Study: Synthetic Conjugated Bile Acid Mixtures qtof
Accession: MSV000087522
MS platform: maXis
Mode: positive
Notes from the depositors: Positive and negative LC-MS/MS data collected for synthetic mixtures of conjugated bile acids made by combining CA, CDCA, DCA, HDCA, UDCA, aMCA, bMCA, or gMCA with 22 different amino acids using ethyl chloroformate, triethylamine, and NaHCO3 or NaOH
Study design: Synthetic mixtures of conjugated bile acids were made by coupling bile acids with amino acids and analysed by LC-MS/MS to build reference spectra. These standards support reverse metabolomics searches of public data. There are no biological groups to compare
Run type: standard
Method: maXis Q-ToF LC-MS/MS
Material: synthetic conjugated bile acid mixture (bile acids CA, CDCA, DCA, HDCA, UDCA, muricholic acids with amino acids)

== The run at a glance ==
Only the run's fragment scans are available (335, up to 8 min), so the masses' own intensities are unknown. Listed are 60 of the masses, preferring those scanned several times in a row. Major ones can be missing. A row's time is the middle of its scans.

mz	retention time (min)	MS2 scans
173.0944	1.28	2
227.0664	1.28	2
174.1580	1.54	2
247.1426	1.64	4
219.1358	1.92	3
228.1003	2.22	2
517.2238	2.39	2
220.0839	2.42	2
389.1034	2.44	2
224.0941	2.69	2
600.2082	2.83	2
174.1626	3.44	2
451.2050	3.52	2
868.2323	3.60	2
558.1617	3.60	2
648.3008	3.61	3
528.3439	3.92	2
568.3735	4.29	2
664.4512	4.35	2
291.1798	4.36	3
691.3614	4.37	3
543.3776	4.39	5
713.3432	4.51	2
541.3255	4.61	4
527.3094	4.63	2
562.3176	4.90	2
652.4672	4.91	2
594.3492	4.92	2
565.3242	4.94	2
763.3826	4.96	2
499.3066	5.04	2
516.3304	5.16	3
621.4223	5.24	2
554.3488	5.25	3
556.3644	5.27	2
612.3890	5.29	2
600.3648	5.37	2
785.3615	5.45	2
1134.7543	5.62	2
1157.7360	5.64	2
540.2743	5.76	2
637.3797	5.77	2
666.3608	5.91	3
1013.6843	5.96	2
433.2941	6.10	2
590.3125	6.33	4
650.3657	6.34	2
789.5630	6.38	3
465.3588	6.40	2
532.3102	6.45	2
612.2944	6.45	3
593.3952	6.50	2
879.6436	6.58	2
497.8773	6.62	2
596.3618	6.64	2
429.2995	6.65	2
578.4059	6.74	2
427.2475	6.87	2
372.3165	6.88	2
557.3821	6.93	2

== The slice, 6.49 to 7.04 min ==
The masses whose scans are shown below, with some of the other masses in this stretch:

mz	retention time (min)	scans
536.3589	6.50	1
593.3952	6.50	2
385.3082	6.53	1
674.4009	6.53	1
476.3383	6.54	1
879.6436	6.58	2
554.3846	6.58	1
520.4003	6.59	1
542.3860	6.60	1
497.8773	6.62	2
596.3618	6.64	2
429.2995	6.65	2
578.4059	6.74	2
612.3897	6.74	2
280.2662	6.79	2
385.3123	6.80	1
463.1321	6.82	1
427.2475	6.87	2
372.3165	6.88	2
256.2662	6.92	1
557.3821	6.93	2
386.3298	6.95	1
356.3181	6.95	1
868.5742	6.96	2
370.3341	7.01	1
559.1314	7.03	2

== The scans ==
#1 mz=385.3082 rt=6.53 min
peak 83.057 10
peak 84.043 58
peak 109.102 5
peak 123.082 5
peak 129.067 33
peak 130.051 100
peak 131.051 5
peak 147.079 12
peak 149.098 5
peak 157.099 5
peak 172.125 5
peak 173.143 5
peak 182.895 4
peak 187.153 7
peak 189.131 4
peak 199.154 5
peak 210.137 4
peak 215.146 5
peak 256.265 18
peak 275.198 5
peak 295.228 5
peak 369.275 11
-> Likely Gln-C16:0, CCCCCCCCCCCCCCCC(=O)NC(CCC(N)=O)C(=O)O or a close isomer (C21H40N2O4, [M+H]+). Estimated probability 0.76. Class: Carboxylic acids and derivatives.
Ranked candidates for C21H40N2O4 [M+H]+:
Gln-C16:0, CCCCCCCCCCCCCCCC(=O)NC(CCC(N)=O)C(=O)O, p=0.45
5-amino-4-(hexadecanoylamino)-5-oxopentanoic acid, CCCCCCCCCCCCCCCC(=O)NC(CCC(=O)O)C(N)=O, p=0.05
other, p=0.50
Peaks:
369.275 C20H37N2O4+ (loss of CH4)
295.228 C18H31O3+ (loss of C3H10N2O)
275.198 C13H27N2O4+ (loss of C8H14)
256.265 C16H34NO+ (loss of C5H7NO3)
157.099 C7H13N2O2+
149.098 C10H13O+
147.079 C5H11N2O3+
130.051 C5H8NO3+
129.067 C5H9N2O2+
123.082 C8H11O+
109.102 C8H13+

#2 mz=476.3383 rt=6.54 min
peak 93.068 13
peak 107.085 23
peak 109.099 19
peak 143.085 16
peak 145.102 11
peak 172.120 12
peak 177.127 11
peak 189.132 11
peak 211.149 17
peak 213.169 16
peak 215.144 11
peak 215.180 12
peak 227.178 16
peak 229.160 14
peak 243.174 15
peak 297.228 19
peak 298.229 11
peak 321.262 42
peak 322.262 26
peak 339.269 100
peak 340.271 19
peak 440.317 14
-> Tentative composition C28H46NO5+. Estimated probability 0.80.
Peaks:
440.317 C28H42NO3+ (loss of 2 H2O)
339.269 C24H35O+ (loss of C4H11NO4)
322.262 C16H36NO5+ (loss of C12H10)
321.262 C17H37O5+ (loss of C11H9N)
243.174 C17H23O+
229.160 C16H21O+
227.178 C17H23+
215.180 C16H23+
215.144 C15H19O+
211.149 C16H19+
177.127 C12H17O+
145.102 C11H13+
143.085 C11H11+
107.085 C8H11+

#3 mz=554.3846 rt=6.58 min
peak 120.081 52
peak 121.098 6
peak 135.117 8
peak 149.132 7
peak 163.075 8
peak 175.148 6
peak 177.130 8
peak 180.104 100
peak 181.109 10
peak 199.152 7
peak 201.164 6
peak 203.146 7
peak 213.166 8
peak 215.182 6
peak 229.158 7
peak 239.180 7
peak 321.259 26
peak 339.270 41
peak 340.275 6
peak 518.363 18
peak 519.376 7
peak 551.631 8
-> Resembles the [M+H]+ spectrum of Phe-DCA (CC(CCC(=O)NC(Cc1ccccc1)C(=O)O)C1CCC2C3CCC4CC(O)CCC4(C)C3CC(O)C12C, m/z 540.3684); the precursor differs by +CH2. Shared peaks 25, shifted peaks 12. That gives C34H51NO5 ([M+H]+). Reads as one more CH2 (methylated form or homolog). The scaffold is a hypothesis.
Peaks:
518.363 C34H48NO3+ (loss of 2 H2O)
339.270 C24H35O+
321.259 C24H33+
239.180 C18H23+
229.158 C16H21O+
215.182 C16H23+
213.166 C16H21+
203.146 C14H19O+
201.164 C15H21+
180.104 C10H14NO2+
175.148 C13H19+
163.075 C10H11O2+
149.132 C11H17+
135.117 C10H15+
120.081 C8H10N+

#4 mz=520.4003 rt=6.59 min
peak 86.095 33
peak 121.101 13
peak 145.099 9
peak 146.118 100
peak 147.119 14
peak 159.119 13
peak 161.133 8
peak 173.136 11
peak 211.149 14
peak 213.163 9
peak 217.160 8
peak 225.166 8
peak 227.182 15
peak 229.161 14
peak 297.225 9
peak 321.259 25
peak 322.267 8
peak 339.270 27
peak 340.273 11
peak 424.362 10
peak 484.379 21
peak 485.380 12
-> C31H54NO5+; most likely C31H53NO5 as [M+H]+. No structure assigned. Estimated probability 0.95. Class: Steroids and steroid derivatives.
Ranked candidates for C31H53NO5 [M+H]+:
COC(=O)C(CC(C)C)NC(=O)CCC(C)C1CCC2C3CCC4CC(O)CCC4(C)C3CC(O)C12C (in silico), p=0.08
COC(=O)C(CC(C)C)NC(=O)CCC(C)C1CCC2C3C(O)CC4CC(O)CCC4(C)C3CCC12C, p=0.08
other, p=0.84
Peaks:
484.379 C31H50NO3+ (loss of 2 H2O)
424.362 C29H46NO+
229.161 C16H21O+
227.182 C17H23+
225.166 C17H21+
217.160 C15H21O+
213.163 C16H21+
211.149 C16H19+
161.133 C12H17+
159.119 C12H15+
146.118 C7H16NO2+
121.101 C9H13+

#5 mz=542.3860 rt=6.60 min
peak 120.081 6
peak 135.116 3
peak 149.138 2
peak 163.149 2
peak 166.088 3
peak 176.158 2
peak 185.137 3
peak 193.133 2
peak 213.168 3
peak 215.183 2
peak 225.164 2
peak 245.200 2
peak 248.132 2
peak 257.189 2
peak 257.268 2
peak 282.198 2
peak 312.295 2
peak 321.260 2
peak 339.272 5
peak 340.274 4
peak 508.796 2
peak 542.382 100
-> Elutes with scan 4, and together they fit one molecule, C31H53NO5, as [M+H]+ there and [M+Na]+ here. The ion is then C31H53NNaO5+.
Peaks:
542.382 C31H53NNaO5+ (precursor)
339.272 C24H35O+
215.183 C16H23+
166.088 C9H12NO2+
163.149 C12H19+
120.081 C8H10N+

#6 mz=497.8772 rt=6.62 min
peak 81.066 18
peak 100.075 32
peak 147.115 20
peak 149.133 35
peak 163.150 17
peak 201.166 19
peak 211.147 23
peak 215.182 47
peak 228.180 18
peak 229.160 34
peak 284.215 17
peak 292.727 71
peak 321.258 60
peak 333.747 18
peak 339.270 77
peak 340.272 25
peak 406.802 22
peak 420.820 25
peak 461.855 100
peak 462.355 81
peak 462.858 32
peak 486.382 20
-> Mass differences fit 2 H2O to 461.855. Small ions: 163.150 C12H19+. Formula: undetermined. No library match.

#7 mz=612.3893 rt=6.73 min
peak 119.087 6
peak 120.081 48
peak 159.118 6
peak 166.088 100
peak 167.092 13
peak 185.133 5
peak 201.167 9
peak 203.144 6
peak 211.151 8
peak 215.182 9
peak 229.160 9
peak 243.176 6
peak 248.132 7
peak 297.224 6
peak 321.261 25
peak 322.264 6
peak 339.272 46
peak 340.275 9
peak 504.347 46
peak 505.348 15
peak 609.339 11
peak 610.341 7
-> Candidate ion formulas, none certain: C36H54NO7+ 0.10. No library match.

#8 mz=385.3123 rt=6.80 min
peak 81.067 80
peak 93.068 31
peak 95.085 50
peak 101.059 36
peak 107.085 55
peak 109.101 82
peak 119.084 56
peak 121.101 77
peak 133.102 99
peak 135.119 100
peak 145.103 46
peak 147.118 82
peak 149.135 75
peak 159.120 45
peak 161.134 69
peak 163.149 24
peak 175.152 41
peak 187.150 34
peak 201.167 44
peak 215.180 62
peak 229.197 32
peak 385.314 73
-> The ion is C26H41O2+. Estimated probability 1.00. Class: Steroids and steroid derivatives.
Peaks:
385.314 C26H41O2+ (precursor)
229.197 C17H25+ (loss of C9H16O2)
215.180 C16H23+ (loss of C10H18O2)
187.150 C14H19+ (loss of C12H22O2)
163.149 C12H19+
161.134 C12H17+
149.135 C11H17+
147.118 C11H15+
145.103 C11H13+
135.119 C10H15+
133.102 C10H13+
121.101 C9H13+
119.084 C9H11+
109.101 C8H13+
107.085 C8H11+
101.059 C5H9O2+
95.085 C7H11+

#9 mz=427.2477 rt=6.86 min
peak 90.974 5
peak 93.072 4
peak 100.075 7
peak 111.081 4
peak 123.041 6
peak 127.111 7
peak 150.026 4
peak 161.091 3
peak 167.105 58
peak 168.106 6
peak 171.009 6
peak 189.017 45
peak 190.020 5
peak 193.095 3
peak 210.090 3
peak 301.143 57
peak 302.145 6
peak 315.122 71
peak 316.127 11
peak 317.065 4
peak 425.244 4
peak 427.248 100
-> C24H36NaO5+; most likely C24H36O5 as [M+Na]+. No structure assigned. Estimated probability 0.93. Class: Benzene and substituted derivatives.
Ranked candidates for C24H36O5 [M+Na]+:
CCCCC(CC)COC(=O)c1ccccc1C(=O)OCC(CC)CCC(C)=O (in silico), p=0.08
2-O-octanoyl 1-O-octyl benzene-1,2-dicarboxylate, CCCCCCCCOC(=O)c1ccccc1C(=O)OC(=O)CCCCCCC, p=0.05
other, p=0.87
Peaks:
427.248 C24H36NaO5+ (precursor)
315.122 C16H20NaO5+ (loss of C8H16)
167.105 C8H16NaO2+
127.111 C8H15O+
123.041 C5H8NaO2+
111.081 C7H11O+
93.072 C7H9+

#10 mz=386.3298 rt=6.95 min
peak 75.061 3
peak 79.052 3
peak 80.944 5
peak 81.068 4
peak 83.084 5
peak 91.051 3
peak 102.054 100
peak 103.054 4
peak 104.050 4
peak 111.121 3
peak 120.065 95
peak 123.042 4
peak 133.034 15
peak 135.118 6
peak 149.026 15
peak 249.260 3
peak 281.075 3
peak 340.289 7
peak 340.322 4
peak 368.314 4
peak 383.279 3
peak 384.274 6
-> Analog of Thr-C15:0 (CCCCCCCCCCCCCCC(=O)NC(C(=O)O)C(C)O); mass difference +42.0470, +C3H6. 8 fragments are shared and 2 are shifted. Formula C22H43NO4, [M+H]+. The scaffold is a hypothesis.
Peaks:
368.314 C22H42NO3+ (loss of H2O)
340.322 C21H42NO2+ (loss of CH2O2)
120.065 C4H10NO3+
102.054 C4H8NO2+

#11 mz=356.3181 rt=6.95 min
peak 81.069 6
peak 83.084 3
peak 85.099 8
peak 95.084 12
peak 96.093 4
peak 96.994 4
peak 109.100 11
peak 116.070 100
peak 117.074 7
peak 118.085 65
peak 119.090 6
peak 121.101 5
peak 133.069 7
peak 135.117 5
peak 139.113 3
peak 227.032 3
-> Level 3: C21H41NO3 | [M+H]+ | CCCCCCCCCCCCCCCC(=O)NC(C(=O)O)C(C)C or isomer The spectrum does not place double bonds or branches.
Peaks:
118.085 C5H12NO2+
116.070 C5H10NO2+
109.100 C8H13+
81.069 C6H9+

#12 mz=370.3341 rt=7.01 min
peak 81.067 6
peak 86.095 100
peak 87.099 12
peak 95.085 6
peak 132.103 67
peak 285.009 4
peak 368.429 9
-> [M+H]+ of Leu-C16:0 (C22H43NO3); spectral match. N(C(=O)CCCCCCCCCCCCCCC)C(CC(C)C)C(=O)O The spectrum does not place double bonds or branches.
Peaks:
132.103 C6H14NO2+
95.085 C7H11+

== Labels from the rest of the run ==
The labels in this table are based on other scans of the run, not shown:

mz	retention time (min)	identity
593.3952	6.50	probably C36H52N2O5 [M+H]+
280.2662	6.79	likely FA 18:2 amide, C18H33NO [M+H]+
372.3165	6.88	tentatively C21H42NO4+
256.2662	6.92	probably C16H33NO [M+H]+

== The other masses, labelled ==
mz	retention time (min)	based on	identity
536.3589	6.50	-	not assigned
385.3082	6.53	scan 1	likely Gln-C16:0 or an isomer, C21H40N2O4 [M+H]+
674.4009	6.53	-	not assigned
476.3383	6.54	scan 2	tentatively C28H46NO5+
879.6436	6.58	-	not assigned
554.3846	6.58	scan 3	probably C34H51NO5 [M+H]+
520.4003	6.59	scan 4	probably C31H53NO5 [M+H]+
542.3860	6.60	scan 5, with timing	probably [M+Na]+ of the molecule that gives 520.4003 (C31H53NO5)
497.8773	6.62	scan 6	not assigned
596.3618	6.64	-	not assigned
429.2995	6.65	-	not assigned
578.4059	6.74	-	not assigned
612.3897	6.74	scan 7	not assigned
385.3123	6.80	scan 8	C26H41O2+
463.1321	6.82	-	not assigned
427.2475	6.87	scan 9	probably C24H36O5 [M+Na]+
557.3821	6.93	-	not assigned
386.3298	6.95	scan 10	probably C22H43NO4 [M+H]+
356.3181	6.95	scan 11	tentatively CCCCCCCCCCCCCCCC(=O)NC(C(=O)O)C(C)C or an isomer, C21H41NO3 [M+H]+
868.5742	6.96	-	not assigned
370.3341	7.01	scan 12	putatively Leu-C16:0 or an isomer, C22H43NO3 [M+H]+
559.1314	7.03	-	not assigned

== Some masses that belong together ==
- At 6.59 min, 2 masses probably come from one molecule, C31H53NO5: 520.4003 [M+H]+ and 542.3860 [M+Na]+.